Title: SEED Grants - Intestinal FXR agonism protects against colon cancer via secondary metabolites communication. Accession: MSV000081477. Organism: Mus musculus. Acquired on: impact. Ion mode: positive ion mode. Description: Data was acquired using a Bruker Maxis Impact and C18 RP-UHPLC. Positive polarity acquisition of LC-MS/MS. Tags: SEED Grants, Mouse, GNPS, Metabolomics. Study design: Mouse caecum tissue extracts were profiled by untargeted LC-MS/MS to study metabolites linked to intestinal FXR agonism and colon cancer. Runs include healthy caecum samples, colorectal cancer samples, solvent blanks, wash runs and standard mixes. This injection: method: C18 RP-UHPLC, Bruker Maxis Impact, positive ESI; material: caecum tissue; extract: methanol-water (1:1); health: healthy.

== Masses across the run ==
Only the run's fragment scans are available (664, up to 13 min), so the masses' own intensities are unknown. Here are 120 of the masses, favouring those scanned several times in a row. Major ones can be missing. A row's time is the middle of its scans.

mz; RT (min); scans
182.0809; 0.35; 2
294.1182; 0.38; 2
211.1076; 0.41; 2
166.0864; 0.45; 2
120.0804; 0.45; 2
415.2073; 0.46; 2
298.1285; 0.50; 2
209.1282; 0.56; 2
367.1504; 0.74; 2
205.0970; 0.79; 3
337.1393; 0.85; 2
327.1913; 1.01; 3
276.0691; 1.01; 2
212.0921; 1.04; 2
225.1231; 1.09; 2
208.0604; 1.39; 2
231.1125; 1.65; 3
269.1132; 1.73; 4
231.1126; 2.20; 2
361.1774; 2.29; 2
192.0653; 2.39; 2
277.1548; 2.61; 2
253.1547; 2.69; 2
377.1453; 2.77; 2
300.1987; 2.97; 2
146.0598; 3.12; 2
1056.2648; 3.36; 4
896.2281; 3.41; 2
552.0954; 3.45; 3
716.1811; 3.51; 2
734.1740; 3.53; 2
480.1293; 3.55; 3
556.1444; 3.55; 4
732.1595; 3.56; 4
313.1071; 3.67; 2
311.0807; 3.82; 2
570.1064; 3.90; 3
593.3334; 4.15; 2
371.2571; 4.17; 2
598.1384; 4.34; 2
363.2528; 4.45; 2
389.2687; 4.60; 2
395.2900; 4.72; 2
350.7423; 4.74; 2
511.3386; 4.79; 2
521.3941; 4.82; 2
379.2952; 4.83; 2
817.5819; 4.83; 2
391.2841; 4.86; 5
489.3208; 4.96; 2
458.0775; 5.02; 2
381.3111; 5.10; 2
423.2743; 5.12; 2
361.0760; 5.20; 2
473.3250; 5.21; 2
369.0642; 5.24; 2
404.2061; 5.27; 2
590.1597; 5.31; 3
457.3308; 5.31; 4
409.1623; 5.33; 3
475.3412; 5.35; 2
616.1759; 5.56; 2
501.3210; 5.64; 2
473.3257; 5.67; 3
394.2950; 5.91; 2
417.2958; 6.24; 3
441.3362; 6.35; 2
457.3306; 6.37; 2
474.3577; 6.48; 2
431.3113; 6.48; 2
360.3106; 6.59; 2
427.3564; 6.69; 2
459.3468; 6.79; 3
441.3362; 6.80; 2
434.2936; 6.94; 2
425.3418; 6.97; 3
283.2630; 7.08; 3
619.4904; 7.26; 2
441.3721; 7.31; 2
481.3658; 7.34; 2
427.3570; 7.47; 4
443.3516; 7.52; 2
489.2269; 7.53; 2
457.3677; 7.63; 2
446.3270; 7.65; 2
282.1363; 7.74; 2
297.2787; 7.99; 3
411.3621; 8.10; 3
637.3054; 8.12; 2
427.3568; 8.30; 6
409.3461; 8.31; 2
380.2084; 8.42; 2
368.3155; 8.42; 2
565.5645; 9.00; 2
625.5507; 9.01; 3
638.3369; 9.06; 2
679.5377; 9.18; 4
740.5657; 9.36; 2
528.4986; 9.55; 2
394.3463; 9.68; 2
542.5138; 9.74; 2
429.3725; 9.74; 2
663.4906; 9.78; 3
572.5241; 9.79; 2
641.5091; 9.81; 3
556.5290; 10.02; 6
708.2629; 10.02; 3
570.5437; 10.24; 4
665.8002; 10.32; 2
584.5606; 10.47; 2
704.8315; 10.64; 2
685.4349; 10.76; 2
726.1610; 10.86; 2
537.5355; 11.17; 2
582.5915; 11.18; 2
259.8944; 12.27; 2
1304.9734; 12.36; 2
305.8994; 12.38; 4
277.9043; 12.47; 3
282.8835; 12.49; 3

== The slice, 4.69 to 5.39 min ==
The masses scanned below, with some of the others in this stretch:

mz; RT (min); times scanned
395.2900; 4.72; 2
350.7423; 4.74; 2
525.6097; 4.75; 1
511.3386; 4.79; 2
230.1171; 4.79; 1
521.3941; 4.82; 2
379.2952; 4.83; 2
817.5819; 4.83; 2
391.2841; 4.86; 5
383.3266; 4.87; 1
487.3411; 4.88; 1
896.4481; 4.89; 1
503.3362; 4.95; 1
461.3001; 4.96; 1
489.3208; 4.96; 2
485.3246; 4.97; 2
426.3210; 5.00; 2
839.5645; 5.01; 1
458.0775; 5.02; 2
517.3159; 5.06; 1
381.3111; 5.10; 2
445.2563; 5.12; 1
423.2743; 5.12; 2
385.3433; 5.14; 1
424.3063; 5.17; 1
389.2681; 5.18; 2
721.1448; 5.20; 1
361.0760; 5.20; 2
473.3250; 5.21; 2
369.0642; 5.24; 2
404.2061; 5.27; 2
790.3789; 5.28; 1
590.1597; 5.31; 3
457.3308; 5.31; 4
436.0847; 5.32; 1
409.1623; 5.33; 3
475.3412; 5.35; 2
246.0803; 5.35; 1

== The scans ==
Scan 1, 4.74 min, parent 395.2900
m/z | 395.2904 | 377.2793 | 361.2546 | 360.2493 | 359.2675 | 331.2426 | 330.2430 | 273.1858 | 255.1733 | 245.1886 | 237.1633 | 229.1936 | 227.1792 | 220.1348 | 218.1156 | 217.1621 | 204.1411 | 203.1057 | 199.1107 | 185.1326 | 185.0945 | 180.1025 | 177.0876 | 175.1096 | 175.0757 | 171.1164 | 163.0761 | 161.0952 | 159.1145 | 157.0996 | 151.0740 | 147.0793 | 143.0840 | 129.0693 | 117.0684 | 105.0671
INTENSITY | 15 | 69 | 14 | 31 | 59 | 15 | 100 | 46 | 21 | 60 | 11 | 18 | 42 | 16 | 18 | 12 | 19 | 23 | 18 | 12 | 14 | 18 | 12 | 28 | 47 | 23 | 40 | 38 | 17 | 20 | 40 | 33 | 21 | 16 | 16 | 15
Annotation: Ion formula probably C22H39N2O4+. This spectrum alone may not be enough to confirm it. Confidence 0.63.
Peaks:
  m/z 395.2904 precursor
  m/z 377.2793 C22H37N2O3+ (loss of H2O)
  m/z 359.2675 C22H35N2O2+ (loss of 2 H2O)
  m/z 330.2430 C21H32NO2+
  m/z 245.1886 C17H25O+
  m/z 229.1936 C17H25+
  m/z 203.1057 C13H15O2+
  m/z 199.1107 C14H15O+
  m/z 185.1326 C14H17+
  m/z 180.1025 C10H14NO2+
  m/z 175.0757 C11H11O2+
  m/z 171.1164 C13H15+
  m/z 161.0952 C11H13O+
  m/z 147.0793 C10H11O+
  m/z 129.0693 C10H9+

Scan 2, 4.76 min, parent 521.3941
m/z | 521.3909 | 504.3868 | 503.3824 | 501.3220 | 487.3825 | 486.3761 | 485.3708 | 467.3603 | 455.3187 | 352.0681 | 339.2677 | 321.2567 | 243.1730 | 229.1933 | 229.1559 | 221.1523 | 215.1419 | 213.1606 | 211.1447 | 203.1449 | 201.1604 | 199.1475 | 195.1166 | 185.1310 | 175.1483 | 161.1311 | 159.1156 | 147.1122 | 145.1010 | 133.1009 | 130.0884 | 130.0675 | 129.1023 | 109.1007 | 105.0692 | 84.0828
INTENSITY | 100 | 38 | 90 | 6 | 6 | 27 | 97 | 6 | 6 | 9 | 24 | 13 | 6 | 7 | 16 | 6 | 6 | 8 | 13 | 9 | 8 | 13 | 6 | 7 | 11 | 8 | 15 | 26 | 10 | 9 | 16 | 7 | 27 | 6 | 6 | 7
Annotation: The ion is C30H53N2O5+.

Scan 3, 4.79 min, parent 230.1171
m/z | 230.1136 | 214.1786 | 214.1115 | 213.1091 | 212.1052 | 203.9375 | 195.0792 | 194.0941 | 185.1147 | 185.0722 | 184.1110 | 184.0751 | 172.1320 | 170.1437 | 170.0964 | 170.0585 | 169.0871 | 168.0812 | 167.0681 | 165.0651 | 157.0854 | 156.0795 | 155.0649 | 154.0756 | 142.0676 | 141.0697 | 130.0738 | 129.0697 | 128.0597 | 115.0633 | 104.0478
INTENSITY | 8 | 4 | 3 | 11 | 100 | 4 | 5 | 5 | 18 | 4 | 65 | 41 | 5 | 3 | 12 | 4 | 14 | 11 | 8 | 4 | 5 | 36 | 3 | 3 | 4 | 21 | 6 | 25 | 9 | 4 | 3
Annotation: Precursor loses H2O to 212.1052, CH2O2 to 184.1110, C2H6O to 184.0751, C2H4O2 to 170.0964. Low-mass fragments fit 170.0964 C12H12N+, 141.0697 C11H9+, 129.0697 C10H9+. No formula scored well. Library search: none.

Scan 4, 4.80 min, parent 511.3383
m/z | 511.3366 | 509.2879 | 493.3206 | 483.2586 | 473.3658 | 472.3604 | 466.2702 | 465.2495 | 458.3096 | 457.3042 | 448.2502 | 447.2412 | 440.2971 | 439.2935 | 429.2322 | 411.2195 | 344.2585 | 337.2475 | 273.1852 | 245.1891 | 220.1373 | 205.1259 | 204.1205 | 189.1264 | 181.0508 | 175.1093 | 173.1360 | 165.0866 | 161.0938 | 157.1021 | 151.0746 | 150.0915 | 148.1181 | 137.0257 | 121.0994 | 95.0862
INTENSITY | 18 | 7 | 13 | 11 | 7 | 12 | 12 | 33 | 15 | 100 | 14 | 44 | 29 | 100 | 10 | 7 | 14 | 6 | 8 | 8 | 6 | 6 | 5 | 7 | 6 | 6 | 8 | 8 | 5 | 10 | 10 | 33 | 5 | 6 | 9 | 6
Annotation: Ion formula probably C27H47N2O7+. A better scan would help confirm this. Confidence 0.76.
Peaks:
  m/z 511.3366 precursor
  m/z 457.3042 C27H41N2O4+ (loss of 3 H2O)
  m/z 439.2935 C27H39N2O3+
  m/z 344.2585 C22H34NO2+
  m/z 337.2475 C19H33N2O3+
  m/z 273.1852 C18H25O2+
  m/z 245.1891 C17H25O+
  m/z 189.1264 C13H17O+
  m/z 165.0866 C5H13N2O4+
  m/z 151.0746 C9H11O2+
  m/z 150.0915 C9H12NO+
  m/z 95.0862 C7H11+

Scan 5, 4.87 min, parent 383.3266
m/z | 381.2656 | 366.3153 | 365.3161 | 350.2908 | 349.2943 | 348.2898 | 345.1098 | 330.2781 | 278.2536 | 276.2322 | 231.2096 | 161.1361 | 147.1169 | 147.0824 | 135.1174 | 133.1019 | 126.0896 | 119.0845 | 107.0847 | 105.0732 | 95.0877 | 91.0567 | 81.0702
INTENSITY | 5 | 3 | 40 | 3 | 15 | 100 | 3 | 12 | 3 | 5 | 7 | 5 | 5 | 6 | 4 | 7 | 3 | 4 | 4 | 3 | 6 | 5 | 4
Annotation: C22H43N2O3+; most likely C22H42N2O3 as [M+H]+. No structure assigned. Confidence 0.82.
Peaks:
  m/z 365.3161 C22H41N2O2+ (loss of H2O)
  m/z 348.2898 C22H38NO2+ (loss of H2O + NH3)
  m/z 330.2781 C22H36NO+ (loss of 2 H2O + NH3)
  m/z 147.1169 C11H15+
  m/z 135.1174 C10H15+
  m/z 119.0845 C9H11+

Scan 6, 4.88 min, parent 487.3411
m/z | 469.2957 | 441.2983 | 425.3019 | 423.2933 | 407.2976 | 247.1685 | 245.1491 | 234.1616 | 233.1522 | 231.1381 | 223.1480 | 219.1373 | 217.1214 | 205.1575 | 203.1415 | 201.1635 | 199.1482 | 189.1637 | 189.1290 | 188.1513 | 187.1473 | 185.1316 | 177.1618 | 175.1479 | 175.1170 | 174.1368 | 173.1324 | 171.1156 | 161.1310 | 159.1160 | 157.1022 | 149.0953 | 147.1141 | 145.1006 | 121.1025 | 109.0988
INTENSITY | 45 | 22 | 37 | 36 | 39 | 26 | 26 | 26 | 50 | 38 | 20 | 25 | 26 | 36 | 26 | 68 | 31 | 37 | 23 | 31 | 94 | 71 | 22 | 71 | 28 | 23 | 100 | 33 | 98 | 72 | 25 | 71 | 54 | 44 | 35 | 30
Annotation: C30H47O5+; most likely C30H46O5 as [M+H]+. No structure assigned. Confidence 0.85.
Peaks:
  m/z 441.2983 C28H41O4+ (loss of C2H6O)
  m/z 247.1685 C16H23O2+
  m/z 234.1616 C15H22O2+•
  m/z 233.1522 C15H21O2+
  m/z 231.1381 C15H19O2+
  m/z 223.1480 C17H19+
  m/z 219.1373 C14H19O2+
  m/z 217.1214 C14H17O2+
  m/z 205.1575 C14H21O+
  m/z 201.1635 C15H21+
  m/z 199.1482 C15H19+
  m/z 189.1637 C14H21+
  m/z 187.1473 C14H19+
  m/z 185.1316 C14H17+
  m/z 175.1479 C13H19+
  m/z 173.1324 C13H17+
  m/z 171.1156 C13H15+
  m/z 159.1160 C12H15+
  m/z 149.0953 C10H13O+
  m/z 145.1006 C11H13+

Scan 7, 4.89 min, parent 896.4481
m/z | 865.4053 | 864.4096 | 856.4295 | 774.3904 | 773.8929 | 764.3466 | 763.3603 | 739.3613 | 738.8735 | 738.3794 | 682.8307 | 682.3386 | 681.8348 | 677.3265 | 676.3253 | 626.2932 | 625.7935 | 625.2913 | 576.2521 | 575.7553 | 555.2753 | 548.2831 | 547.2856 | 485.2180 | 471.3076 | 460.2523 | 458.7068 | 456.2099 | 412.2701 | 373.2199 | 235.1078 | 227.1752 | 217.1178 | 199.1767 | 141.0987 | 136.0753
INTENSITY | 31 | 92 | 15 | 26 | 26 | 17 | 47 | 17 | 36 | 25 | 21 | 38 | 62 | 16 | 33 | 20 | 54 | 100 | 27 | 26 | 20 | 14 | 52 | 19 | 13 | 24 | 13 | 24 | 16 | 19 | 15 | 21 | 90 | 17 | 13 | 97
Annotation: Precursor loses CH5N to 865.4053. Low-mass fragments fit 136.0753 C8H10NO+. Often a marker: 136.0753 (tyrosine immonium); isomers are possible. No formula scored well. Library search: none.

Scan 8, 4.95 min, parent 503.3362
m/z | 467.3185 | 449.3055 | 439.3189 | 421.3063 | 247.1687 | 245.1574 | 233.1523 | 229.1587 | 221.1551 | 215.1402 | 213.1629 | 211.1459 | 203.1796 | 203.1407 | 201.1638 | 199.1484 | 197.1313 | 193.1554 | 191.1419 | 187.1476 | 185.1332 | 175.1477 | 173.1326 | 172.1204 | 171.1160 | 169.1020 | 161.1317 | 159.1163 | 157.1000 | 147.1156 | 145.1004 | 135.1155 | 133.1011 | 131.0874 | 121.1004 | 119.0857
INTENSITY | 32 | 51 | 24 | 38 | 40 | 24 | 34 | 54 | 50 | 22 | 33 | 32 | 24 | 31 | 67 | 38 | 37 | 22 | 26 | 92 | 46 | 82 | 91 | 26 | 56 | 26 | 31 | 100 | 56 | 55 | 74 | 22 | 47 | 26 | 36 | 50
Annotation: Tentative: ilexgeninA (C30H46O6, [M+H]+), CC1CCC2(C(=O)O)CCC3(C)C(=CCC4C5(C)CCC(O)C(C)(C(=O)O)C5CCC43C)C2C1(C)O, or a close isomer. Class: Lipids and lipid-like molecules > Prenol lipids.
Peaks:
  m/z 439.3189 C29H43O3+ (loss of CH2O2 + H2O)
  m/z 247.1687 C16H23O2+
  m/z 213.1629 C16H21+
  m/z 201.1638 C15H21+
  m/z 199.1484 C15H19+
  m/z 187.1476 C14H19+
  m/z 175.1477 C13H19+
  m/z 173.1326 C13H17+
  m/z 171.1160 C13H15+
  m/z 161.1317 C12H17+
  m/z 159.1163 C12H15+
  m/z 157.1000 C12H13+
  m/z 147.1156 C11H15+
  m/z 145.1004 C11H13+
  m/z 133.1011 C10H13+
  m/z 121.1004 C9H13+
  m/z 119.0857 C9H11+

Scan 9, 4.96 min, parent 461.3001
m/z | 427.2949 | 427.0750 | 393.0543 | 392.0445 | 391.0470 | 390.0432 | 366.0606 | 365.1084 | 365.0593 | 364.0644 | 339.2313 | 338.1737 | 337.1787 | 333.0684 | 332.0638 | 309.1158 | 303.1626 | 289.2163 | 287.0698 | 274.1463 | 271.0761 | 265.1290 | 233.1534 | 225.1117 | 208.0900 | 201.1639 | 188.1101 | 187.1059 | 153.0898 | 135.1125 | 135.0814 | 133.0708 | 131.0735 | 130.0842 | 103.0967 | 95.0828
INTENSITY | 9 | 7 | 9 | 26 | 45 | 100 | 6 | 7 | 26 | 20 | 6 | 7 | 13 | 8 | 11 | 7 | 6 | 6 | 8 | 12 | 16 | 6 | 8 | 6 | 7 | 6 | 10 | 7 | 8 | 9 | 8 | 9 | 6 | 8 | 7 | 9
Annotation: Ion formula probably C26H41N2O5+. A better scan would help confirm this. Some main peaks are unassigned, so the spectrum may be mixed.

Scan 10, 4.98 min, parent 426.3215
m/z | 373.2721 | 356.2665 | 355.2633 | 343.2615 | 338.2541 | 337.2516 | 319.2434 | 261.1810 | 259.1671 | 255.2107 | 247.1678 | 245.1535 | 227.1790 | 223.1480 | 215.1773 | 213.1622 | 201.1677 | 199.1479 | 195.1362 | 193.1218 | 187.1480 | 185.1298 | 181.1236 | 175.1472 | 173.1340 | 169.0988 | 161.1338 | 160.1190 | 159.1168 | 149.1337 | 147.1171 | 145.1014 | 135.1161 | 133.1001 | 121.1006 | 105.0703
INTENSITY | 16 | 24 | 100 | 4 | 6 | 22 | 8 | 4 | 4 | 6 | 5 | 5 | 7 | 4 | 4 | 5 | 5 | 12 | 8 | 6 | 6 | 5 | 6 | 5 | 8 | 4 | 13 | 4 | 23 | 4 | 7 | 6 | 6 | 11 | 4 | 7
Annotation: Formula C24H40O5, ion [M+NH4]+. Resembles cholic acid (CC(CCC(=O)O)C1CCC2C3C(O)CC4CC(O)CCC4(C)C3CC(O)C12C) but not peak for peak; possibly an isomer. (Steroids and steroid derivatives).
Peaks:
  m/z 373.2721 C24H37O3+ (loss of 2 H2O + NH3)
  m/z 355.2633 C24H35O2+
  m/z 337.2516 C24H33O+
  m/z 227.1790 C17H23+
  m/z 223.1480 C17H19+
  m/z 199.1479 C15H19+
  m/z 187.1480 C14H19+
  m/z 175.1472 C13H19+
  m/z 159.1168 C12H15+
  m/z 147.1171 C11H15+
  m/z 145.1014 C11H13+
  m/z 135.1161 C10H15+
  m/z 133.1001 C10H13+
  m/z 121.1006 C9H13+
  m/z 105.0703 C8H9+

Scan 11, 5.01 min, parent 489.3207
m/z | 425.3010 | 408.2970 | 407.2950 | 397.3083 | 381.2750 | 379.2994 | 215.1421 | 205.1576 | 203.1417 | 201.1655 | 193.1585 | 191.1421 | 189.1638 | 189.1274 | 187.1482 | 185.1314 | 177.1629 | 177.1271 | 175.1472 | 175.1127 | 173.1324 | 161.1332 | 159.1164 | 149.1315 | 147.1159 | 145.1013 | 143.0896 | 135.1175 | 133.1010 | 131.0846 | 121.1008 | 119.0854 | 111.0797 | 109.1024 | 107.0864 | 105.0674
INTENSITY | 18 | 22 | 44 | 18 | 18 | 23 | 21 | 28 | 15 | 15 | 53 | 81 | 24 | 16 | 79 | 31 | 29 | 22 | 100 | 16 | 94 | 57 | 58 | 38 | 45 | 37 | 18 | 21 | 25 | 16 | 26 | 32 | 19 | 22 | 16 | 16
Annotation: C29H45O6+; most likely C29H44O6 as [M+H]+. No structure assigned. Confidence 0.90.
Peaks:
  m/z 397.3083 C27H41O2+ (loss of C2H4O4)
  m/z 379.2994 C27H39O+
  m/z 215.1421 C15H19O+
  m/z 205.1576 C14H21O+
  m/z 203.1417 C14H19O+
  m/z 193.1585 C13H21O+
  m/z 191.1421 C13H19O+
  m/z 189.1638 C14H21+
  m/z 189.1274 C13H17O+
  m/z 187.1482 C14H19+
  m/z 185.1314 C14H17+
  m/z 177.1629 C13H21+
  m/z 177.1271 C12H17O+
  m/z 175.1472 C13H19+
  m/z 173.1324 C13H17+
  m/z 159.1164 C12H15+
  m/z 149.1315 C11H17+
  m/z 147.1159 C11H15+
  m/z 145.1013 C11H13+
  m/z 133.1010 C10H13+
  m/z 131.0846 C10H11+
  m/z 121.1008 C9H13+
  m/z 119.0854 C9H11+
  m/z 111.0797 C7H11O+
Chance of each structure for C29H44O6 [M+H]+:
  CC1(C)CCC2(C(=O)O)CCC3=C(CCC4C3(C)CCC3C4(C)CC(O)C(O)C3(C)C(=O)O)C2C1, p=15%
  none of these, p=85%

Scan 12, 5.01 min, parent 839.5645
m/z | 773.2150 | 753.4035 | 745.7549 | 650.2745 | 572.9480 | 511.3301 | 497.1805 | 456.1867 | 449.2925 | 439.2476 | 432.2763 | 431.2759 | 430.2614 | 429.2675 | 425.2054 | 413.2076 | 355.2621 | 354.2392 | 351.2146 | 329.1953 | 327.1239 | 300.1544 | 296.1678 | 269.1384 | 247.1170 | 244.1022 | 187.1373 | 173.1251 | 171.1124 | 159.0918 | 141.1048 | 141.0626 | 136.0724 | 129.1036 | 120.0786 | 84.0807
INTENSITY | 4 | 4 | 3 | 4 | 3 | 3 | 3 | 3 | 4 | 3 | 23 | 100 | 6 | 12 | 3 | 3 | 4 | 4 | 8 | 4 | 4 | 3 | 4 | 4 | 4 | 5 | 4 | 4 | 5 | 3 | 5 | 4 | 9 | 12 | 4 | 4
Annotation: Elutes with scan 10, and the two masses fit one molecule, C24H40O5, as [M+NH4]+ there and [2M+Na]+ here. Without that clue: No formula scored well. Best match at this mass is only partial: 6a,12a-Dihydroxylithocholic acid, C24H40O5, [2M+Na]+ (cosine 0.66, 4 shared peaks).

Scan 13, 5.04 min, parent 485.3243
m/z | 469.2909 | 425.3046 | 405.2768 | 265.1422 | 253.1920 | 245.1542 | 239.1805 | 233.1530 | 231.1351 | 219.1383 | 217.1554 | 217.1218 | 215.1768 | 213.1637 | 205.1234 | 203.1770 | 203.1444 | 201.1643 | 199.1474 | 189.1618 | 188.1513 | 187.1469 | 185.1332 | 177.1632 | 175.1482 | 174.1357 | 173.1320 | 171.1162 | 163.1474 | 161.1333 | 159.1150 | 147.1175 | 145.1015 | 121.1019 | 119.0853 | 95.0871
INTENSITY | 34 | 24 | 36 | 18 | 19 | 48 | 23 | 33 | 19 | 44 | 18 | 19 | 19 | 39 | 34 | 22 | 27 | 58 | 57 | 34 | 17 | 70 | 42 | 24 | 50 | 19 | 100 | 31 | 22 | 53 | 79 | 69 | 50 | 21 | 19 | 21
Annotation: Elutes with scan 8, and together they fit one molecule, C30H46O6, as [M+H]+ there and [M+H-H2O]+ here. So this ion is probably C30H45O5+.
Peaks:
  m/z 425.3046 C28H41O3+ (loss of C2H4O2)
  m/z 405.2768 C28H37O2+
  m/z 265.1422 C15H21O4+
  m/z 233.1530 C15H21O2+
  m/z 219.1383 C14H19O2+
  m/z 217.1218 C14H17O2+
  m/z 213.1637 C16H21+
  m/z 201.1643 C15H21+
  m/z 199.1474 C15H19+
  m/z 187.1469 C14H19+
  m/z 177.1632 C13H21+
  m/z 175.1482 C13H19+
  m/z 173.1320 C13H17+
  m/z 171.1162 C13H15+
  m/z 163.1474 C12H19+
  m/z 145.1015 C11H13+
  m/z 119.0853 C9H11+

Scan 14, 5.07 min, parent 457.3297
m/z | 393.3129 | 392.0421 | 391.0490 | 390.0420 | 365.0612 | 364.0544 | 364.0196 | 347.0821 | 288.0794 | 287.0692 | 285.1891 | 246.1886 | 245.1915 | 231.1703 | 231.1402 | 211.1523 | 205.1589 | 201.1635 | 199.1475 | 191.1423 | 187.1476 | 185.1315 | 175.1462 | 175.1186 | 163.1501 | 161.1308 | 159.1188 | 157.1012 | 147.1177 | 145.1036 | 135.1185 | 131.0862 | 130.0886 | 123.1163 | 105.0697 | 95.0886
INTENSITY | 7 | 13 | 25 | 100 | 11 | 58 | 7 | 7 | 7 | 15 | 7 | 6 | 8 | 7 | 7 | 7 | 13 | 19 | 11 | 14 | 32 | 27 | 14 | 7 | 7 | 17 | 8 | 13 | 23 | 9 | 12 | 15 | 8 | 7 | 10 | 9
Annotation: The ion is C29H45O4+. A better scan would help confirm this. Some main peaks are unassigned, so the spectrum may be mixed.

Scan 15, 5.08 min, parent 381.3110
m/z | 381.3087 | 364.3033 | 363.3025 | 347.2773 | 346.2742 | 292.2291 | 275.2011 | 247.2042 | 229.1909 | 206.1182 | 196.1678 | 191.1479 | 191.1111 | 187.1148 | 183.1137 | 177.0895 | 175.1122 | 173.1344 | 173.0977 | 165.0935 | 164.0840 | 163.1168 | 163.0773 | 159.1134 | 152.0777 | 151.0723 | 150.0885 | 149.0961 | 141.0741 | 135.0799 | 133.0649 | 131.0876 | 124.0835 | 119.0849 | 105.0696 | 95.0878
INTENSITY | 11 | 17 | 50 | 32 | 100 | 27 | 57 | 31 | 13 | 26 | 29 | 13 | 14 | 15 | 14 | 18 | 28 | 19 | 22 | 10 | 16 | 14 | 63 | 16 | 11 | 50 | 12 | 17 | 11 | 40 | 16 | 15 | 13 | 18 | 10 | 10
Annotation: The ion is C22H41N2O3+. A better scan would help confirm this.

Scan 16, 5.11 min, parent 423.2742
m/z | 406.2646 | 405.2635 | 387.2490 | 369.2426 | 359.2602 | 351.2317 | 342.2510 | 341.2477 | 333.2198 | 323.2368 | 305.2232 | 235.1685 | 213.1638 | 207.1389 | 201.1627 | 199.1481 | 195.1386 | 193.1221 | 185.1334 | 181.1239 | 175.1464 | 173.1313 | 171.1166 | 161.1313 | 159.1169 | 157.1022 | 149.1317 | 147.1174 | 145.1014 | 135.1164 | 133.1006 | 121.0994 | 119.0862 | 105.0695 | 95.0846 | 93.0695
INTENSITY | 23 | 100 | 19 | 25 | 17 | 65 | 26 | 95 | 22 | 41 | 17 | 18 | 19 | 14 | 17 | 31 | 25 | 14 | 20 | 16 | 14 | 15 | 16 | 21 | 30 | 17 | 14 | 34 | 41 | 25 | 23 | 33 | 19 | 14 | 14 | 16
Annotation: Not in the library, but it fragments like 12-Ketolithocholic acid (CC(CCC(=O)O)C1CCC2C3CCC4CC(O)CCC4(C)C3CC(=O)C12C) offset by +31.9898 = +O2. Ion C24H39O6+, neutral C24H38O6. The formula is firmer than the structure.
Peaks:
  m/z 405.2635 C24H37O5+ (loss of H2O)
  m/z 369.2426 C24H33O3+ (loss of 3 H2O)
  m/z 351.2317 C24H31O2+
  m/z 341.2477 C23H33O2+
  m/z 213.1638 C16H21+
  m/z 201.1627 C15H21+
  m/z 199.1481 C15H19+
  m/z 193.1221 C12H17O2+
  m/z 173.1313 C13H17+
  m/z 171.1166 C13H15+
  m/z 161.1313 C12H17+
  m/z 159.1169 C12H15+
  m/z 149.1317 C11H17+
  m/z 147.1174 C11H15+
  m/z 145.1014 C11H13+
  m/z 135.1164 C10H15+
  m/z 133.1006 C10H13+
  m/z 119.0862 C9H11+
  m/z 105.0695 C8H9+
  m/z 95.0846 C7H11+
  m/z 93.0695 C7H9+

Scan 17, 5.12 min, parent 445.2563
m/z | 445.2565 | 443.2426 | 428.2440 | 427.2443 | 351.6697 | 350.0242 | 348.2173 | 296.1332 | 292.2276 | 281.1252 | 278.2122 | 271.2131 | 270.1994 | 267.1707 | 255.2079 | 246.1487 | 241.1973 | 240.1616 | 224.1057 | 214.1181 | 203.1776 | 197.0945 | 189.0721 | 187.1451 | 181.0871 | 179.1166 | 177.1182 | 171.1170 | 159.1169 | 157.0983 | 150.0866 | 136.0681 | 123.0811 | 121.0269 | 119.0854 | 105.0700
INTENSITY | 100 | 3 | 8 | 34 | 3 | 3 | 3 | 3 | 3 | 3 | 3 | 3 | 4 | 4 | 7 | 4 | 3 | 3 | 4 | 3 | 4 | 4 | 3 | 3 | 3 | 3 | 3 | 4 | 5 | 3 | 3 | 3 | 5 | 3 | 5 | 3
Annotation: Ion formula probably C24H38NaO6+. Confidence 0.80.
Peaks:
  m/z 445.2565 precursor
  m/z 427.2443 C24H36NaO5+ (loss of H2O)
  m/z 267.1707 C17H24NaO+
  m/z 189.0721 C6H14NaO5+
  m/z 171.1170 C13H15+
  m/z 159.1169 C12H15+
  m/z 123.0811 C8H11O+
  m/z 119.0854 C9H11+
  m/z 105.0700 C8H9+

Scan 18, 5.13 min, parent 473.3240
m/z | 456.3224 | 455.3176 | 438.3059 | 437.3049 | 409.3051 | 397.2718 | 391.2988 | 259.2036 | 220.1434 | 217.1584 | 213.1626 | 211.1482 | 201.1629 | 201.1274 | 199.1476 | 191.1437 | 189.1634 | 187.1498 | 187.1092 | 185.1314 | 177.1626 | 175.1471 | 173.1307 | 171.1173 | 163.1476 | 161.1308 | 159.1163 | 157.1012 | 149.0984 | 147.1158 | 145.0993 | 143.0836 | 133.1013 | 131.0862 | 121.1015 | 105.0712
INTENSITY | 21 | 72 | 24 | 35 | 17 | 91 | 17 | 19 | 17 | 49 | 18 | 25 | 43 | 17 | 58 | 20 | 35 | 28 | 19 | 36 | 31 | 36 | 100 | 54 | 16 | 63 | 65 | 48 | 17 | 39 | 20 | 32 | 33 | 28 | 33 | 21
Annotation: The ion is C29H45O5+. Confidence 1.00.
Peaks:
  m/z 437.3049 C29H41O3+ (loss of 2 H2O)
  m/z 397.2718 C26H37O3+ (loss of C3H8O2)
  m/z 391.2988 C28H39O+
  m/z 217.1584 C15H21O+
  m/z 213.1626 C16H21+
  m/z 211.1482 C16H19+
  m/z 201.1629 C15H21+
  m/z 201.1274 C14H17O+
  m/z 199.1476 C15H19+
  m/z 189.1634 C14H21+
  m/z 185.1314 C14H17+
  m/z 177.1626 C13H21+
  m/z 175.1471 C13H19+
  m/z 171.1173 C13H15+
  m/z 163.1476 C12H19+
  m/z 159.1163 C12H15+
  m/z 157.1012 C12H13+
  m/z 147.1158 C11H15+
  m/z 133.1013 C10H13+
  m/z 131.0862 C10H11+
  m/z 121.1015 C9H13+

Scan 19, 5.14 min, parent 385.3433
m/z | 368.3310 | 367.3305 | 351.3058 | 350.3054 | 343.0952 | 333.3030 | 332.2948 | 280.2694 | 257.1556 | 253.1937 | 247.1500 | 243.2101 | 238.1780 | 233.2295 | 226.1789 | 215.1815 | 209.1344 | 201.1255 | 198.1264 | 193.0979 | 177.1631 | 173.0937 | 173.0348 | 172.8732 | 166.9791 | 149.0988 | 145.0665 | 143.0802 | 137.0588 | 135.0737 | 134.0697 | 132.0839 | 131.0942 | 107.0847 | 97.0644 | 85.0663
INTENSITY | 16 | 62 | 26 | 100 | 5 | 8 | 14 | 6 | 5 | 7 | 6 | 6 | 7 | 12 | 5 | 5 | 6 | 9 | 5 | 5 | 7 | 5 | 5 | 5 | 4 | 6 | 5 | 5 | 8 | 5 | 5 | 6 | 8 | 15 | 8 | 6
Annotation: The ion is C22H45N2O3+. A better scan would help confirm this. Confidence 0.92.
Peaks:
  m/z 367.3305 C22H43N2O2+ (loss of H2O)
  m/z 350.3054 C22H40NO2+ (loss of H2O + NH3)
  m/z 332.2948 C22H38NO+ (loss of 2 H2O + NH3)
  m/z 226.1789 C13H24NO2+
  m/z 177.1631 C13H21+
  m/z 137.0588 C8H9O2+
  m/z 107.0847 C8H11+
  m/z 97.0644 C6H9O+

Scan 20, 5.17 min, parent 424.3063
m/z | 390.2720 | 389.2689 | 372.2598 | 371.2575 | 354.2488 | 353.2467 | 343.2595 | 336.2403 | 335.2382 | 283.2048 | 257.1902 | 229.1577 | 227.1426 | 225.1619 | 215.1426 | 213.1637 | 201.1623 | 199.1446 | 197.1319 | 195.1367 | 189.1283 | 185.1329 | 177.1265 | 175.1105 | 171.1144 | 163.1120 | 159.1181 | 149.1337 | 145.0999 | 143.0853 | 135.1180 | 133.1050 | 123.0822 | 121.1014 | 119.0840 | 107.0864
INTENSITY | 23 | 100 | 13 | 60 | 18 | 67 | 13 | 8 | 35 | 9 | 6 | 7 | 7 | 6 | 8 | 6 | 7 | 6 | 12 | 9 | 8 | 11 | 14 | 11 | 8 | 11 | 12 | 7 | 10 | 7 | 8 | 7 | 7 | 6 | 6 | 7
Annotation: C24H42NO5+; most likely C24H38O5 as [M+NH4]+. No structure assigned. Confidence 0.97. Class: Steroids and steroid derivatives.
Peaks:
  m/z 389.2689 C24H37O4+ (loss of H2O + NH3)
  m/z 371.2575 C24H35O3+ (loss of 2 H2O + NH3)
  m/z 353.2467 C24H33O2+
  m/z 229.1577 C16H21O+
  m/z 227.1426 C16H19O+
  m/z 215.1426 C15H19O+
  m/z 213.1637 C16H21+
  m/z 197.1319 C15H17+
  m/z 195.1367 C12H19O2+
  m/z 185.1329 C14H17+
  m/z 177.1265 C12H17O+
  m/z 175.1105 C12H15O+
  m/z 163.1120 C11H15O+
  m/z 145.0999 C11H13+
  m/z 143.0853 C11H11+
  m/z 121.1014 C9H13+
Chance of each structure for C24H38O5 [M+NH4]+:
  CC(CCC(=O)O)C1CCC2C3C(O)C(=O)C4CC(O)CCC4(C)C3CCC12C, p=15%
  CC(CCC(=O)O)C1CCC2C3OC(=O)CC4CC(O)CCC4(C)C3CCC12C, p=4%
  2beta,3beta-Dihydroxy-6-oxo-5alpha-cholan-24-oic Acid, CC(CCC(=O)O)C1CCC2C3CC(=O)C4CC(O)C(O)CC4(C)C3CCC12C, p=4%
  none of these, p=77%

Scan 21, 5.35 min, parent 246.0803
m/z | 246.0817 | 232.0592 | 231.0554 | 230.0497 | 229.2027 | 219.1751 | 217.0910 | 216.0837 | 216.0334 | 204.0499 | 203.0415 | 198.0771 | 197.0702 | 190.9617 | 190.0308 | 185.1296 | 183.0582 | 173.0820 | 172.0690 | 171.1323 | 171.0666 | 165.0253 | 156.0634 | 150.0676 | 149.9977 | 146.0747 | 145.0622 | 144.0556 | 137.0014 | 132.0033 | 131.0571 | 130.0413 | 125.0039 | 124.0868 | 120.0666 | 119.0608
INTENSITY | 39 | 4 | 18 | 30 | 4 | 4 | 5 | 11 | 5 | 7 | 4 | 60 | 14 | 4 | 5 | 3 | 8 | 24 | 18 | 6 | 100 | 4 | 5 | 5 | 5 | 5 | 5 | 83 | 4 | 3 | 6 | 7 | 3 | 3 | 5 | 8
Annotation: C11H12N5S+; most likely C11H11N5S as [M+H]+. No structure assigned. Confidence 0.88.
Peaks:
  m/z 246.0817 precursor
  m/z 230.0497 C10H8N5S+ (loss of CH4)
  m/z 216.0334 C9H6N5S+ (loss of C2H6)
  m/z 198.0771 C10H8N5+ (loss of CH4S)
  m/z 173.0820 C9H9N4+ (loss of C2H3NS)
  m/z 171.0666 C9H7N4+ (loss of C2H5NS)
  m/z 144.0556 C8H6N3+
  m/z 119.0608 C7H7N2+

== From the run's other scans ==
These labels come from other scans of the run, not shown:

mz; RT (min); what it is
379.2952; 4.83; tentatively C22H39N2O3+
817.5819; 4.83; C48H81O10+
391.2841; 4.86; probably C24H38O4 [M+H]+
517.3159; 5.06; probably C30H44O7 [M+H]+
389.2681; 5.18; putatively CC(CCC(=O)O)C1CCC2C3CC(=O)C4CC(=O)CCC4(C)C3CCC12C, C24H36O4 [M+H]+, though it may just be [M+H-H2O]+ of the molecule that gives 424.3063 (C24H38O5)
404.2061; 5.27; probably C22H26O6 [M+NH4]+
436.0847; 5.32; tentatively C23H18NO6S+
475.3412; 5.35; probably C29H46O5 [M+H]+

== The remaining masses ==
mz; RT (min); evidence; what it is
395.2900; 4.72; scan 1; tentatively C22H39N2O4+
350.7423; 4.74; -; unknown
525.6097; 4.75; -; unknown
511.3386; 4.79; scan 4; tentatively C27H47N2O7+
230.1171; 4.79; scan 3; unknown
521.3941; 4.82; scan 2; probably C30H53N2O5+
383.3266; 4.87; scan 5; probably C22H42N2O3 [M+H]+
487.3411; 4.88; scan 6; probably C30H46O5 [M+H]+
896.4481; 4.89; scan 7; unknown
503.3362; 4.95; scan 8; tentatively ilexgeninA or an isomer, C30H46O6 [M+H]+
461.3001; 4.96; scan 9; tentatively C26H41N2O5+ (the spectrum may be mixed)
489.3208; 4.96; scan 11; probably C29H44O6 [M+H]+
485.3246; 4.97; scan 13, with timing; probably [M+H-H2O]+ of the molecule that gives 503.3362 (tentatively ilexgeninA or an isomer)
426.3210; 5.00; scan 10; tentatively cholic acid or an isomer, C24H40O5 [M+NH4]+
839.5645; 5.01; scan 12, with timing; probably [2M+Na]+ of the molecule that gives 426.3210 (tentatively cholic acid or an isomer)
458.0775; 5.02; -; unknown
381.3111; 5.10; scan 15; probably C22H41N2O3+
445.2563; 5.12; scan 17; tentatively C24H38NaO6+
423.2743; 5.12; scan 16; C24H39O6+
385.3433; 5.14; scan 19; probably C22H45N2O3+
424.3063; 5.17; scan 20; probably C24H38O5 [M+NH4]+
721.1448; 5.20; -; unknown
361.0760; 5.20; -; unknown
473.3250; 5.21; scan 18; C29H45O5+
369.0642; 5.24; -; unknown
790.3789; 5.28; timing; probably [2M+NH4]+ of the molecule that gives 404.2061 (C22H26O6)
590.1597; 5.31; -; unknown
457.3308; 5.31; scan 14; probably C29H45O4+ (the spectrum may be mixed)
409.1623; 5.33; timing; probably [M+Na]+ of the molecule that gives 404.2061 (C22H26O6)
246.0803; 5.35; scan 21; probably C11H11N5S [M+H]+

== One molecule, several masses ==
- At 4.95 min, 2 masses probably come from one molecule, tentatively ilexgeninA or an isomer (C30H46O6): 503.3362 [M+H]+ and 485.3246 [M+H-H2O]+.
- At 5.00 min, 2 masses probably come from one molecule, tentatively cholic acid or an isomer (C24H40O5): 426.3210 [M+NH4]+ and 839.5645 [2M+Na]+.
- At 5.27 min, 3 masses probably come from one molecule, C22H26O6: 404.2061 [M+NH4]+, 409.1623 [M+Na]+ and 790.3789 [2M+NH4]+.